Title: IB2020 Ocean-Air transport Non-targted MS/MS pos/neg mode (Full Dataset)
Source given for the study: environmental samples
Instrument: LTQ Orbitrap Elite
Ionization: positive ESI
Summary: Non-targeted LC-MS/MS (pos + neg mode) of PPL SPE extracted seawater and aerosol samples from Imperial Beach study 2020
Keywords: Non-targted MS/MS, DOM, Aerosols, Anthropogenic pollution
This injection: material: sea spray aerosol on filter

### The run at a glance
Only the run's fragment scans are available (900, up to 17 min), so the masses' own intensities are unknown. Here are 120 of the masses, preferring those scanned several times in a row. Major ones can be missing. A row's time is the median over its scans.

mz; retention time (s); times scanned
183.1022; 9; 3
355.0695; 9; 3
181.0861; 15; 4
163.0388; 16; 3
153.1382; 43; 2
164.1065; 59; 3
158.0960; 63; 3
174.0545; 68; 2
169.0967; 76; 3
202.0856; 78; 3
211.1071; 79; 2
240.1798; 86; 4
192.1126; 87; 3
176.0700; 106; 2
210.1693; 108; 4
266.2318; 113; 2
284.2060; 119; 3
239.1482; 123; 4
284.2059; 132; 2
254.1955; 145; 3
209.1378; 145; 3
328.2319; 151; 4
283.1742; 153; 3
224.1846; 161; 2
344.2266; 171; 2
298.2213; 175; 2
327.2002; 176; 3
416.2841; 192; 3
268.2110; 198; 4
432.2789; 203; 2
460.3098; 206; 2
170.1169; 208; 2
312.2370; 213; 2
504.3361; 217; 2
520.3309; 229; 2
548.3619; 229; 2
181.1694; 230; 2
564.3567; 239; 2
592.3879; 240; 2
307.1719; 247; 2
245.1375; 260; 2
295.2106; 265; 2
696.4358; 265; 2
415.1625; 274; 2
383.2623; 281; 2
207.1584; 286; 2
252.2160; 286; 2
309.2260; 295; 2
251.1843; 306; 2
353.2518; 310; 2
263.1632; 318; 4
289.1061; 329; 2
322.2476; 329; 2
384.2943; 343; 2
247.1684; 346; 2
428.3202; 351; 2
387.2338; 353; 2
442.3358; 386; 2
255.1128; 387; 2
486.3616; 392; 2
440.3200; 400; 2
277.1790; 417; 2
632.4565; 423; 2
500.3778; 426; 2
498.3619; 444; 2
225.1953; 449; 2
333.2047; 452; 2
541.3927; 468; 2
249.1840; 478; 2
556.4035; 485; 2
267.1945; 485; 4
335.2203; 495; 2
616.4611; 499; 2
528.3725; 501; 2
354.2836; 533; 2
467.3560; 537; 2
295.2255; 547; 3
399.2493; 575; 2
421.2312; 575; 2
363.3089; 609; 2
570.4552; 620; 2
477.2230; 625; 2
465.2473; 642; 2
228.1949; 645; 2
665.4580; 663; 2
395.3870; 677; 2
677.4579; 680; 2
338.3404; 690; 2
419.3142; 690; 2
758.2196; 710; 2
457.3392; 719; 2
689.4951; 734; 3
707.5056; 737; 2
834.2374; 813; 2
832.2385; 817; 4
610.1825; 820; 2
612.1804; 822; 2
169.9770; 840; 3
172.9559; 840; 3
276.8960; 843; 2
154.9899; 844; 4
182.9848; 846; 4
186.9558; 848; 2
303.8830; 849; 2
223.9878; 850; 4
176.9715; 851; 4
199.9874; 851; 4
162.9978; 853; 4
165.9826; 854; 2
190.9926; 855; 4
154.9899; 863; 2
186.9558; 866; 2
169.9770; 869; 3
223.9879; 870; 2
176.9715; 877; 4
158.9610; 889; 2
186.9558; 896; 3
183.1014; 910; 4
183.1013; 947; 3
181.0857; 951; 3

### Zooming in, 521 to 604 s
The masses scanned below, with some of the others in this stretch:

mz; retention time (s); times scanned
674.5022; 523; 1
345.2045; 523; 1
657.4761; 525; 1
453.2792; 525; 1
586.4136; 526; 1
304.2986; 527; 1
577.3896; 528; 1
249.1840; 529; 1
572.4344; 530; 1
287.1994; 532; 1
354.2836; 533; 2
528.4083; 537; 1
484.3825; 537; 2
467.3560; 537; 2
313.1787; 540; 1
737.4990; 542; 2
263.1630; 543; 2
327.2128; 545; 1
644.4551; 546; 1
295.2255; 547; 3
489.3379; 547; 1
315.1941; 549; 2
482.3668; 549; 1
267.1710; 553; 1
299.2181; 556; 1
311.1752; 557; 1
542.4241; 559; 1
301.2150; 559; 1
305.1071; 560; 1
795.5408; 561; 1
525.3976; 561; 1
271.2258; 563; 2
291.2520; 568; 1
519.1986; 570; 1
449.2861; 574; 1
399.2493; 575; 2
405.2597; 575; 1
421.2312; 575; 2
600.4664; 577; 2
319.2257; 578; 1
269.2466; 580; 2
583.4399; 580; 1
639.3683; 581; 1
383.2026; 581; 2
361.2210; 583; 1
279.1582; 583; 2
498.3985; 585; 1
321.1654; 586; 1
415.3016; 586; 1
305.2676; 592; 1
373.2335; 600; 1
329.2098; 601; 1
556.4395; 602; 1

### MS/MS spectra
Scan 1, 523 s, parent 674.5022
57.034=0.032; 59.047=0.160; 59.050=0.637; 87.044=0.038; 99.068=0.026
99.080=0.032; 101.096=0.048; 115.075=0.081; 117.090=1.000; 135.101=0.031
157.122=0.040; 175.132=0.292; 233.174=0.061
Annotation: Likely PPG (11), CC(O)COC(C)COC(C)COC(C)COC(C)COC(C)COC(C)COC(C)COC(C)COC(C)COC(C)CO (C33H68O12, [M+NH4]+).
Candidates for C33H68O12 [M+NH4]+, with the chance of each: PPG (11), CC(O)COC(C)COC(C)COC(C)COC(C)COC(C)COC(C)COC(C)COC(C)COC(C)COC(C)CO (0.88); other (0.12)
Peak formulas, by exact mass: m/z 59.050 C3H7O+; m/z 101.096 C6H13O+; m/z 115.075 C6H11O2+; m/z 117.090 C6H13O2+; m/z 157.122 C9H17O2+; m/z 175.132 C9H19O3+; m/z 233.174 C12H25O4+

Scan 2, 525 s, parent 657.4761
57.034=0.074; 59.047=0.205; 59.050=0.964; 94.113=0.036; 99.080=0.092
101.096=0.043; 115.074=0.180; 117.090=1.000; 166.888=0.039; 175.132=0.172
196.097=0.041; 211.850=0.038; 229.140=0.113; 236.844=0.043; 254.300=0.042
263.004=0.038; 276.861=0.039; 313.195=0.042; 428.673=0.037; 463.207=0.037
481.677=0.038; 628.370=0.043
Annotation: Elutes with scan 1, and together they fit one molecule, C33H68O12, as [M+NH4]+ there and [M+H]+ here. Likely PPG (11), CC(O)COC(C)COC(C)COC(C)COC(C)COC(C)COC(C)COC(C)COC(C)COC(C)COC(C)CO (C33H68O12, [M+H]+).
Candidates for C33H68O12 [M+H]+, with the chance of each: PPG (11), CC(O)COC(C)COC(C)COC(C)COC(C)COC(C)COC(C)COC(C)COC(C)COC(C)COC(C)CO (0.86); other (0.14)
Peak formulas, by exact mass: m/z 57.034 C3H5O+; m/z 59.050 C3H7O+; m/z 99.080 C6H11O+; m/z 101.096 C6H13O+; m/z 115.074 C6H11O2+; m/z 117.090 C6H13O2+; m/z 175.132 C9H19O3+; m/z 313.195 C24H25+

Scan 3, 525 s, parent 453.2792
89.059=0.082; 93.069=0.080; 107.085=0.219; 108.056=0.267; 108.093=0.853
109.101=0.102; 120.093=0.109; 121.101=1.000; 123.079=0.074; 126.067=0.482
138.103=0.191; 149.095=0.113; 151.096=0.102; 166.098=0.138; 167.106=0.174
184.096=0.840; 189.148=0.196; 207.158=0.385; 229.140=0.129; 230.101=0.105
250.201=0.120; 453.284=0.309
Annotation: Losses from the precursor: C8H13NO5 to 250.201. Low-mass fragments fit 151.096 C6H15O4+, 149.095 C10H13O+, 121.101 C9H13+, 109.101 C8H13+, 107.085 C8H11+, 93.069 C7H9+, 89.059 C4H9O2+. Formula candidates: C20H41N2O9+ 0.27. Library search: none.

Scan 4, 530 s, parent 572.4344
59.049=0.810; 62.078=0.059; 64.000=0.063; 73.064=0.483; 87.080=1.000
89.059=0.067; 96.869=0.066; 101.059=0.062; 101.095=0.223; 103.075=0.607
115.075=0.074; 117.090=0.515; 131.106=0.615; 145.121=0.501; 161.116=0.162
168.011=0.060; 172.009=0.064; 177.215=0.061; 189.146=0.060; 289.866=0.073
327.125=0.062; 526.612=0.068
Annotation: C28H62NO10+; most likely C28H58O10 as [M+NH4]+. No structure assigned. Likely class: Organooxygen compounds.
Peak formulas, by exact mass: m/z 59.049 C3H7O+; m/z 73.064 C4H9O+; m/z 87.080 C5H11O+; m/z 89.059 C4H9O2+; m/z 101.059 C5H9O2+; m/z 101.095 C6H13O+; m/z 103.075 C5H11O2+; m/z 115.075 C6H11O2+; m/z 117.090 C6H13O2+; m/z 131.106 C7H15O2+; m/z 145.121 C8H17O2+; m/z 161.116 C8H17O3+

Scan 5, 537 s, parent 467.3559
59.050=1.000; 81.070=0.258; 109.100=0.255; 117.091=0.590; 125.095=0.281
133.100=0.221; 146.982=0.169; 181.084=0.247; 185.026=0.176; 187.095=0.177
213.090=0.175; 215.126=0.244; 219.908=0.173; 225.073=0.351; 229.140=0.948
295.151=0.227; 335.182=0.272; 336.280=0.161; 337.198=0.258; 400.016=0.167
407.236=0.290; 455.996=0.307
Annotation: Best ion formula, uncertain: C24H51O8+. This ion alone may not settle the call.

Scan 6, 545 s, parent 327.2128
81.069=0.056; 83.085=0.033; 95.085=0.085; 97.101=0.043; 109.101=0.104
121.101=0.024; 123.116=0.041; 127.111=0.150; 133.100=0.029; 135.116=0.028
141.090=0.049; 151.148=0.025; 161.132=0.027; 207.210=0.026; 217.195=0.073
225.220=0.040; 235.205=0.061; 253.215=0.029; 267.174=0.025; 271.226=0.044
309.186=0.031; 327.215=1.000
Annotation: Low-mass fragments fit 161.132 C12H17+, 151.148 C11H19+, 135.116 C10H15+, 133.100 C10H13+, 127.111 C8H15O+, 123.116 C9H15+, 121.101 C9H13+, 109.101 C8H13+, 97.101 C7H13+, 95.085 C7H11+, 83.085 C6H11+, 81.069 C6H9+. Formula candidates: C16H32NaO5+ 0.10. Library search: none.

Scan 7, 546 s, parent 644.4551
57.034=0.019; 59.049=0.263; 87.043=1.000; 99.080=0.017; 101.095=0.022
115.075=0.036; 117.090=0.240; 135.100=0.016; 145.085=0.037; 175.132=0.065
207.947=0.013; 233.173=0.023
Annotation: C31H66NO12+; most likely C31H62O12 as [M+NH4]+. No structure assigned.
Peak formulas, by exact mass: m/z 59.049 C3H7O+; m/z 87.043 C4H7O2+; m/z 117.090 C6H13O2+; m/z 175.132 C9H19O3+

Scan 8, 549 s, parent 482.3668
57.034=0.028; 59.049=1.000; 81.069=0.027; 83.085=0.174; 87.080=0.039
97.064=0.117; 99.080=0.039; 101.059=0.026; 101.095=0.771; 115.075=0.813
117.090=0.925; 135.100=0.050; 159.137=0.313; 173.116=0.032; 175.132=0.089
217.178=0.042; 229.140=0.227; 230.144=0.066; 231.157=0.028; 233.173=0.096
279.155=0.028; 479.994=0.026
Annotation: Best ion formula, uncertain: C24H52NO8+.
Peak formulas, by exact mass: m/z 59.049 C3H7O+; m/z 83.085 C6H11+; m/z 97.064 C6H9O+; m/z 101.095 C6H13O+; m/z 115.075 C6H11O2+; m/z 117.090 C6H13O2+; m/z 135.100 C6H15O3+; m/z 159.137 C9H19O2+; m/z 175.132 C9H19O3+; m/z 217.178 C12H25O3+; m/z 233.173 C12H25O4+

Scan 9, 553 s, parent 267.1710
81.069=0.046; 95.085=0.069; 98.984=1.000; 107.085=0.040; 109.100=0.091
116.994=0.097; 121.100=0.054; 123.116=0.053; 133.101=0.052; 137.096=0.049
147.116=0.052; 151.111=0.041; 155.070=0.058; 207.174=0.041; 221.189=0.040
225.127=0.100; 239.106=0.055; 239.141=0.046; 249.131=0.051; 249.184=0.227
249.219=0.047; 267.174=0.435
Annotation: Likely Tributyl phosphate, CCCCOP(=O)(OCCCC)OCCCC (C12H27O4P, [M+H]+). Likely class: Organic phosphoric acids and derivatives.
Candidates for C12H27O4P [M+H]+, with the chance of each: Tributyl phosphate, CCCCOP(=O)(OCCCC)OCCCC (0.80); other (0.20)
Peak formulas, by exact mass: m/z 81.069 C6H9+; m/z 95.085 C7H11+; m/z 98.984 H4O4P+; m/z 107.085 C8H11+; m/z 109.100 C8H13+; m/z 121.100 C9H13+; m/z 123.116 C9H15+; m/z 133.101 C10H13+; m/z 137.096 C9H13O+; m/z 147.116 C11H15+; m/z 151.111 C10H15O+; m/z 267.174 C12H28O4P+ precursor

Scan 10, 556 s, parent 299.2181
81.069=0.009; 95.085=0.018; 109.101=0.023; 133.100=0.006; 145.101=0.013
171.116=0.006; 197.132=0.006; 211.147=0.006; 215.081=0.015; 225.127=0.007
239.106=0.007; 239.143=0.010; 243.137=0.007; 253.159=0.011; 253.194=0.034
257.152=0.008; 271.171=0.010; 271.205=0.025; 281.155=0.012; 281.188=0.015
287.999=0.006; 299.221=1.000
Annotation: Low-mass fragments fit 95.085 C7H11+, 81.069 C6H9+. No formula scored well. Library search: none.

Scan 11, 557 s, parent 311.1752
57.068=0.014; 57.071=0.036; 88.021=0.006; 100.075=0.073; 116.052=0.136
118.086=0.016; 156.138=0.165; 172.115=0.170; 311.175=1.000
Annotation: Low-mass fragments fit 156.138 C9H18NO+, 118.086 C5H12NO2+, 100.075 C5H10NO+. No formula scored well. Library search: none.

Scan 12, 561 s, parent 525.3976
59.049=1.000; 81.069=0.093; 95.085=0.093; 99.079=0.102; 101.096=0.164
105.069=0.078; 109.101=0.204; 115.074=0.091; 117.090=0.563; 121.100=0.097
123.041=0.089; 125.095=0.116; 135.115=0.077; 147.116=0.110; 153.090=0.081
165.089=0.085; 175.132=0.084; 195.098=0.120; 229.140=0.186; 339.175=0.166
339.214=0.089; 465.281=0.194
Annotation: Best ion formula, uncertain: C27H57O9+.
Candidates for C27H56O9 [M+H]+, with the chance of each: CCCOC(C)COC(C)COC(C)COC(C)COC(C)COC(C)COC(C)COC(C)CO (0.21); CCOC(C)COC(C)COC(C)COC(C)COC(C)COC(C)COC(C)COC(C)COC (0.04); other (0.75)
Peak formulas, by exact mass: m/z 59.049 C3H7O+; m/z 81.069 C6H9+; m/z 95.085 C7H11+; m/z 99.079 C6H11O+; m/z 101.096 C6H13O+; m/z 105.069 C8H9+; m/z 109.101 C8H13+; m/z 115.074 C6H11O2+; m/z 117.090 C6H13O2+; m/z 121.100 C9H13+; m/z 125.095 C8H13O+; m/z 135.115 C10H15+; m/z 147.116 C11H15+; m/z 153.090 C9H13O2+; m/z 165.089 C10H13O2+; m/z 175.132 C9H19O3+

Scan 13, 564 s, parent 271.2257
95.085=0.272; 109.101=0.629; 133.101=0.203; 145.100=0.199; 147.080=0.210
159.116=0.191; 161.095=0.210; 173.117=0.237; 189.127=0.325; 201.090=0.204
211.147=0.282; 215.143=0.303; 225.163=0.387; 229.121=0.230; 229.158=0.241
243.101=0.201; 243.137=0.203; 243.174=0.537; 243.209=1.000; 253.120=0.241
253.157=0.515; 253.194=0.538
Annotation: Best ion formula, uncertain: C16H31O3+. A better scan would help confirm this.

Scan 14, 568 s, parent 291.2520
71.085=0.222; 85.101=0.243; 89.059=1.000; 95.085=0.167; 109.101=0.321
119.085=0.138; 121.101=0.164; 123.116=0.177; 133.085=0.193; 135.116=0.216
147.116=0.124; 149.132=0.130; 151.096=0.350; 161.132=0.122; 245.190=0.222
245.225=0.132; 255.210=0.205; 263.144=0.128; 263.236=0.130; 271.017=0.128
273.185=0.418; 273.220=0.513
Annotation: Best ion formula, uncertain: C16H35O4+. Likely class: Organooxygen compounds.
Peak formulas, by exact mass: m/z 71.085 C5H11+; m/z 85.101 C6H13+; m/z 95.085 C7H11+; m/z 109.101 C8H13+; m/z 119.085 C9H11+; m/z 121.101 C9H13+; m/z 123.116 C9H15+; m/z 135.116 C10H15+; m/z 147.116 C11H15+; m/z 149.132 C11H17+; m/z 151.096 C6H15O4+

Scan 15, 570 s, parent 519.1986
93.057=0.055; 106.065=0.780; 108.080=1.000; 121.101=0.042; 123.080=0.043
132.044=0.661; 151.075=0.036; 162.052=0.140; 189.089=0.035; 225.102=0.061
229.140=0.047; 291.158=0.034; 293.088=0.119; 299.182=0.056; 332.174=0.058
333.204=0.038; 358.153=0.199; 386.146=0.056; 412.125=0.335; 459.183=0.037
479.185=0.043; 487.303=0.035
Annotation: C29H26F3N4O2+; most likely C29H25F3N4O2 as [M+H]+. No structure assigned. Likely class: Benzene and substituted derivatives.
Peak formulas, by exact mass: m/z 106.065 C7H8N+; m/z 108.080 C7H10N+; m/z 121.101 C9H13+; m/z 123.080 C8H11O+; m/z 162.052 C7H7F3N+; m/z 293.088 C15H12F3N2O+; m/z 332.174 C21H22N3O+; m/z 358.153 C22H20N3O2+

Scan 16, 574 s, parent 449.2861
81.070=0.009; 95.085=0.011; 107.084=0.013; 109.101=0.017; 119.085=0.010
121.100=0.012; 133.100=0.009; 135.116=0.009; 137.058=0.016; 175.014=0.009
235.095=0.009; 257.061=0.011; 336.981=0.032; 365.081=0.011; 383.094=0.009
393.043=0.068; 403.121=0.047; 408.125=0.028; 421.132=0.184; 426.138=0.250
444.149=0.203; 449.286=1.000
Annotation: Ion formula C24H42NaO6+; adduct and structure open. This ion alone may not settle the call.

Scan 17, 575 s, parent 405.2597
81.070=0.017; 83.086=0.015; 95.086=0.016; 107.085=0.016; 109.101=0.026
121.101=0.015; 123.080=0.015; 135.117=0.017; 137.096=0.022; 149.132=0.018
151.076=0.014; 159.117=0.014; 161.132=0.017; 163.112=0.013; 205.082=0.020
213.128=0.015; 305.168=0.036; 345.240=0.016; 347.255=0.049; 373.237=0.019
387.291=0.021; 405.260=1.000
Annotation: Best ion formula, uncertain: C22H38NaO5+.
Peak formulas, by exact mass: m/z 81.070 C6H9+; m/z 83.086 C6H11+; m/z 95.086 C7H11+; m/z 107.085 C8H11+; m/z 109.101 C8H13+; m/z 121.101 C9H13+; m/z 123.080 C8H11O+; m/z 135.117 C10H15+; m/z 137.096 C9H13O+; m/z 149.132 C11H17+; m/z 151.076 C9H11O2+; m/z 161.132 C12H17+; m/z 163.112 C11H15O+; m/z 205.082 C10H14NaO3+; m/z 345.240 C22H33O3+; m/z 405.260 C22H38NaO5+ precursor

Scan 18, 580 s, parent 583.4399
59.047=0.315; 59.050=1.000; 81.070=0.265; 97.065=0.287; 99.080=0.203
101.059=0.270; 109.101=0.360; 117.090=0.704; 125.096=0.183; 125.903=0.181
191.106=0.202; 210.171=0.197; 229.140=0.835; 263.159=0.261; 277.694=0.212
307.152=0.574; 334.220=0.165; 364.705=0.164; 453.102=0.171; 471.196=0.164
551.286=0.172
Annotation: Best ion formula, uncertain: C30H63O10+.
Candidates for C30H62O10 [M+H]+, with the chance of each: CCOCC(OCC)C(OCC)C(COCCCCOCC(OCC)C(OCC)C(COCC)OCC)OCC (0.11); Polidocanol, CCCCCCCCCCCCOCCOCCOCCOCCOCCOCCOCCOCCOCCO (0.08); other (0.81)
Peak formulas, by exact mass: m/z 59.050 C3H7O+; m/z 81.070 C6H9+; m/z 97.065 C6H9O+; m/z 99.080 C6H11O+; m/z 101.059 C5H9O2+; m/z 109.101 C8H13+; m/z 117.090 C6H13O2+; m/z 125.096 C8H13O+; m/z 191.106 C12H15O2+

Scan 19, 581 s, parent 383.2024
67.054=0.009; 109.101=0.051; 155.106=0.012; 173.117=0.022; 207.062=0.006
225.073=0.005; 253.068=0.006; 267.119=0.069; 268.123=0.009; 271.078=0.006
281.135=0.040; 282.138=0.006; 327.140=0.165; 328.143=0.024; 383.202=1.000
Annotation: Likely Tributyl citrate, CCCCOC(=O)CC(O)(CC(=O)OCCCC)C(=O)OCCCC (C18H32O7, [M+Na]+). Likely class: Carboxylic acids and derivatives.
Candidates for C18H32O7 [M+Na]+, with the chance of each: Tributyl citrate, CCCCOC(=O)CC(O)(CC(=O)OCCCC)C(=O)OCCCC (0.85); tris(2-methylpropyl) 2-hydroxypropane-1,2,3-tricarboxylate, CC(C)COC(=O)CC(O)(CC(=O)OCC(C)C)C(=O)OCC(C)C (0.06); other (0.09)
Peak formulas, by exact mass: m/z 67.054 C5H7+; m/z 109.101 C8H13+; m/z 155.106 C9H15O2+; m/z 173.117 C9H17O3+; m/z 267.119 C12H20NaO5+; m/z 281.135 C13H22NaO5+; m/z 327.140 C14H24NaO7+ (loss of C4H8); m/z 383.202 C18H32NaO7+ precursor

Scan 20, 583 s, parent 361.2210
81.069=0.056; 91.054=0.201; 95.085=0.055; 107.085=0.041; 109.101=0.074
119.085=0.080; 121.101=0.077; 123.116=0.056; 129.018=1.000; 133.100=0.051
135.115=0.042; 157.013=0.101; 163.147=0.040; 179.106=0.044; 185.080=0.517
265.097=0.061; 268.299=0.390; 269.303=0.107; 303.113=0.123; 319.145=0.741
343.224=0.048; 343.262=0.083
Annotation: Elutes with scan 19, and the two masses fit one molecule, C18H32O7, as [M+Na]+ there and [M+H]+ here. So this ion is probably C18H33O7+.
Candidates for C18H32O7 [M+H]+, with the chance of each: Tributyl citrate, CCCCOC(=O)CC(O)(CC(=O)OCCCC)C(=O)OCCCC (0.22); tris(2-methylpropyl) 2-hydroxypropane-1,2,3-tricarboxylate, CC(C)COC(=O)CC(O)(CC(=O)OCC(C)C)C(=O)OCC(C)C (0.05); 2-(2-dodecoxy-2-oxoethyl)-2-hydroxybutanedioic acid, CCCCCCCCCCCCOC(=O)CC(O)(CC(=O)O)C(=O)O (0.04); other (0.69)
Peak formulas, by exact mass: m/z 81.069 C6H9+; m/z 91.054 C7H7+; m/z 95.085 C7H11+; m/z 107.085 C8H11+; m/z 109.101 C8H13+; m/z 119.085 C9H11+; m/z 121.101 C9H13+; m/z 123.116 C9H15+; m/z 129.018 C5H5O4+; m/z 133.100 C10H13+; m/z 135.115 C10H15+; m/z 157.013 C6H5O5+; m/z 179.106 C11H15O2+; m/z 185.080 C9H13O4+

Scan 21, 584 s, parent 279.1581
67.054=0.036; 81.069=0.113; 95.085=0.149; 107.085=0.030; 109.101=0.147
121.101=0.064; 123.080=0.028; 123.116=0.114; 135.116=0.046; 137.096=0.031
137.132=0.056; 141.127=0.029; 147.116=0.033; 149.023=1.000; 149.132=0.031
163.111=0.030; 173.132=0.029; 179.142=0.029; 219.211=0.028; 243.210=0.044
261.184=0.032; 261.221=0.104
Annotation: C16H23O4+; most likely C16H22O4 as [M+H]+. No structure assigned. Likely class: Benzene and substituted derivatives. A better scan would help confirm this.
Candidates for C16H22O4 [M+H]+, with the chance of each: Dibutyl phthalate, CCCCOC(=O)c1ccccc1C(=O)OCCCC (0.15); Diisobutyl phthalate, CC(C)COC(=O)c1ccccc1C(=O)OCC(C)C (0.06); Octyl hydrogen phthalate, CCCCCCCCOC(=O)c1ccccc1C(=O)O (0.05); Di-tert-butyl phthalate, CC(C)(C)OC(=O)c1ccccc1C(=O)OC(C)(C)C (0.03); other (0.71)
Peak formulas, by exact mass: m/z 81.069 C6H9+; m/z 95.085 C7H11+; m/z 109.101 C8H13+; m/z 121.101 C9H13+; m/z 123.116 C9H15+; m/z 135.116 C10H15+; m/z 137.132 C10H17+; m/z 149.023 C8H5O3+

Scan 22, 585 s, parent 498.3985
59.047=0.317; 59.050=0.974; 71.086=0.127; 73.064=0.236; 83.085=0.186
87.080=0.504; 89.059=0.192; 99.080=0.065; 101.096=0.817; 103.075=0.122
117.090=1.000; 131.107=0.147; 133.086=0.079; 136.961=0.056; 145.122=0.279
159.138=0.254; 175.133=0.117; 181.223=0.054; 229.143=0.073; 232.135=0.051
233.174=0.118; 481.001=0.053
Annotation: Best ion formula, uncertain: C25H56NO8+. A better scan would help confirm this.
Candidates for C25H52O8 [M+NH4]+, with the chance of each: CCCCCCCCCCCOCCOCCOCCOCCOCCOCCOCCO (0.24); CCCCCCCCCCCCOCC(O)COCCOCCOCCOCCOCCO (0.05); other (0.71)
Peak formulas, by exact mass: m/z 59.050 C3H7O+; m/z 71.086 C5H11+; m/z 73.064 C4H9O+; m/z 83.085 C6H11+; m/z 87.080 C5H11O+; m/z 89.059 C4H9O2+; m/z 99.080 C6H11O+; m/z 101.096 C6H13O+; m/z 103.075 C5H11O2+; m/z 117.090 C6H13O2+; m/z 131.107 C7H15O2+; m/z 133.086 C6H13O3+; m/z 145.122 C8H17O2+; m/z 159.138 C9H19O2+; m/z 175.133 C9H19O3+; m/z 229.143 C12H21O4+; m/z 233.174 C12H25O4+

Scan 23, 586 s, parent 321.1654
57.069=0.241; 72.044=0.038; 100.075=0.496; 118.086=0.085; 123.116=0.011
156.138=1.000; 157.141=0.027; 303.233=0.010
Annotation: Low-mass fragments fit 156.138 C9H18NO+, 118.086 C5H12NO2+, 100.075 C5H10NO+, 57.069 C4H9+. Formula candidates: C13H25N2O7+ 0.27; C14H29N2O2S2+ 0.14. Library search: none.

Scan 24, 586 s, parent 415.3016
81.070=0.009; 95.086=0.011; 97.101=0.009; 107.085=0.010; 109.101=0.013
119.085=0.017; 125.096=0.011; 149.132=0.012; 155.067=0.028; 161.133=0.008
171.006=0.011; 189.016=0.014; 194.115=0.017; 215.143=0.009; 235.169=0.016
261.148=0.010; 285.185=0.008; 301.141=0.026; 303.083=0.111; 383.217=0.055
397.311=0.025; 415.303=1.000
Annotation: Ion formula C21H44NaO6+; adduct and structure open. This ion alone may not settle the call.

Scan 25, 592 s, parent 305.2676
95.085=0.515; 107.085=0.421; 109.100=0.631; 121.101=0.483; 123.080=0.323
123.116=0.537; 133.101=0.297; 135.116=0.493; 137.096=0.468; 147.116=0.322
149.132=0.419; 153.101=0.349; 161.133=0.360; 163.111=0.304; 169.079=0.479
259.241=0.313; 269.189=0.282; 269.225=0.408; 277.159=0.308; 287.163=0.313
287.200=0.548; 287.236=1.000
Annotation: Ion formula C17H37O4+; adduct and structure open. A better scan would help confirm this.

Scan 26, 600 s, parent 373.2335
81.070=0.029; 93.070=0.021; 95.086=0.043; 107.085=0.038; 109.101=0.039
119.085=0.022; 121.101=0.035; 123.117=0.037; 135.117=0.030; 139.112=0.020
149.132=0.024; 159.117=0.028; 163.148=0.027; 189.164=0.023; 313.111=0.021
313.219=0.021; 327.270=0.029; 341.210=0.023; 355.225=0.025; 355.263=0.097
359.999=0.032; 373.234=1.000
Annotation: C21H34NaO4+; most likely C21H34O4 as [M+Na]+. No structure assigned.
Peak formulas, by exact mass: m/z 81.070 C6H9+; m/z 93.070 C7H9+; m/z 95.086 C7H11+; m/z 107.085 C8H11+; m/z 109.101 C8H13+; m/z 119.085 C9H11+; m/z 121.101 C9H13+; m/z 123.117 C9H15+; m/z 135.117 C10H15+; m/z 149.132 C11H17+; m/z 159.117 C12H15+; m/z 163.148 C12H19+; m/z 373.234 C21H34NaO4+ precursor

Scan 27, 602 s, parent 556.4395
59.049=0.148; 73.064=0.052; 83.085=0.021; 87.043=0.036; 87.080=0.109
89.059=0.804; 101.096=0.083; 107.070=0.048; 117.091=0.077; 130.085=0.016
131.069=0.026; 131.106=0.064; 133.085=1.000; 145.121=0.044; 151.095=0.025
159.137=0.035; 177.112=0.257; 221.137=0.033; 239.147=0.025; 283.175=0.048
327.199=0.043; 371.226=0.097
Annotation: [M+NH4]+ of C28H58O9; a weak lead is Octaethylene glycol monododecyl ether, CCCCCCCCCCCCOCCOCCOCCOCCOCCOCCOCCOCCO or something close to it. Likely class: Organooxygen compounds.
Peak formulas, by exact mass: m/z 59.049 C3H7O+; m/z 73.064 C4H9O+; m/z 87.080 C5H11O+; m/z 89.059 C4H9O2+; m/z 101.096 C6H13O+; m/z 107.070 C4H11O3+; m/z 117.091 C6H13O2+; m/z 131.106 C7H15O2+; m/z 133.085 C6H13O3+; m/z 145.121 C8H17O2+; m/z 177.112 C8H17O4+; m/z 371.226 C16H35O9+

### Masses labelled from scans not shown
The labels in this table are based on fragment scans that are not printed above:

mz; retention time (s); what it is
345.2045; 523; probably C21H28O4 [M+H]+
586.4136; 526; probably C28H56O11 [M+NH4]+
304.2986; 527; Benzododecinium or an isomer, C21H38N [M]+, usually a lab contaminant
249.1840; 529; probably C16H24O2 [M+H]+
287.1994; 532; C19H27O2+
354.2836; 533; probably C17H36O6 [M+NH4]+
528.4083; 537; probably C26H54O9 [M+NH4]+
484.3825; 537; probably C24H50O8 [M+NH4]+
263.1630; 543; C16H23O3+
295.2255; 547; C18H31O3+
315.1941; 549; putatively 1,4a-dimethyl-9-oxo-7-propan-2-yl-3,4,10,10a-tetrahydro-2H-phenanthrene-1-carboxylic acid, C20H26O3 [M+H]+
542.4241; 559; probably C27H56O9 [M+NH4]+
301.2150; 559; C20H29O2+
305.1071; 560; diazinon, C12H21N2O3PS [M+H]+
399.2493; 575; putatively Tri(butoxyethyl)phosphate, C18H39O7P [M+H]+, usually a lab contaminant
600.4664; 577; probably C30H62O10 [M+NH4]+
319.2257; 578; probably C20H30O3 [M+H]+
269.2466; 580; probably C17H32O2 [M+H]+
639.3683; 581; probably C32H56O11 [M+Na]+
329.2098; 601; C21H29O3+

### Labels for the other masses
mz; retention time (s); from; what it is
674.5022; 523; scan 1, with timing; probably [M+NH4]+ of the molecule that gives 657.4761 (likely PPG (11)), usually a lab contaminant
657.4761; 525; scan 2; likely PPG (11), C33H68O12 [M+H]+, usually a lab contaminant
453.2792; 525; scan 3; not assigned
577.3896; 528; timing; probably [M+Na]+ of the molecule that gives 572.4344 (C28H58O10)
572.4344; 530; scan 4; probably C28H58O10 [M+NH4]+
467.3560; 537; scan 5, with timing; probably [M+H]+ of the molecule that gives 484.3825 (C24H50O8)
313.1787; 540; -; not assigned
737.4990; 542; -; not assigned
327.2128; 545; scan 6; not assigned
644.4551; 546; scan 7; probably C31H62O12 [M+NH4]+
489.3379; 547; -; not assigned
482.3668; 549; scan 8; tentatively C24H52NO8+
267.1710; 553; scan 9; likely Tributyl phosphate, C12H27O4P [M+H]+, usually a lab contaminant
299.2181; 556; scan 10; not assigned
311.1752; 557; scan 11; not assigned
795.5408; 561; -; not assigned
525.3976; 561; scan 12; tentatively C27H57O9+
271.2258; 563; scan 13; tentatively C16H31O3+
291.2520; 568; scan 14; tentatively C16H35O4+
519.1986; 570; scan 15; probably C29H25F3N4O2 [M+H]+
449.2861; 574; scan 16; probably C24H42NaO6+
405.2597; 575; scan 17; tentatively C22H38NaO5+
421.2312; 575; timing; probably [M+Na]+ of the molecule that gives 399.2493 (putatively Tri(butoxyethyl)phosphate), usually a lab contaminant
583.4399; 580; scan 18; tentatively C30H63O10+
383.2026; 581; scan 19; likely Tributyl citrate, C18H32O7 [M+Na]+, usually a lab contaminant
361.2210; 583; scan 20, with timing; probably [M+H]+ of the molecule that gives 383.2026 (likely Tributyl citrate), usually a lab contaminant
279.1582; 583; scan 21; probably C16H22O4 [M+H]+
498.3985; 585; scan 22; tentatively C25H56NO8+
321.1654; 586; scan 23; not assigned
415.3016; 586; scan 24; probably C21H44NaO6+
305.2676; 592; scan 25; probably C17H37O4+
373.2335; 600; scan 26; probably C21H34O4 [M+Na]+
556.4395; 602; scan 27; tentatively Octaethylene glycol monododecyl ether or an isomer, C28H58O9 [M+NH4]+, usually a lab contaminant

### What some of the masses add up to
- At 525 s, 2 masses probably come from one molecule, likely PPG (11) (C33H68O12), usually a lab contaminant: 657.4761 [M+H]+ and 674.5022 [M+NH4]+.
- At 530 s, 2 masses probably come from one molecule, C28H58O10: 572.4344 [M+NH4]+ and 577.3896 [M+Na]+.
- At 537 s, 2 masses probably come from one molecule, C24H50O8: 484.3825 [M+NH4]+ and 467.3560 [M+H]+.
- At 575 s, 2 masses probably come from one molecule, putatively Tri(butoxyethyl)phosphate (C18H39O7P), usually a lab contaminant: 399.2493 [M+H]+ and 421.2312 [M+Na]+.
- At 581 s, 2 masses probably come from one molecule, likely Tributyl citrate (C18H32O7), usually a lab contaminant: 383.2026 [M+Na]+ and 361.2210 [M+H]+.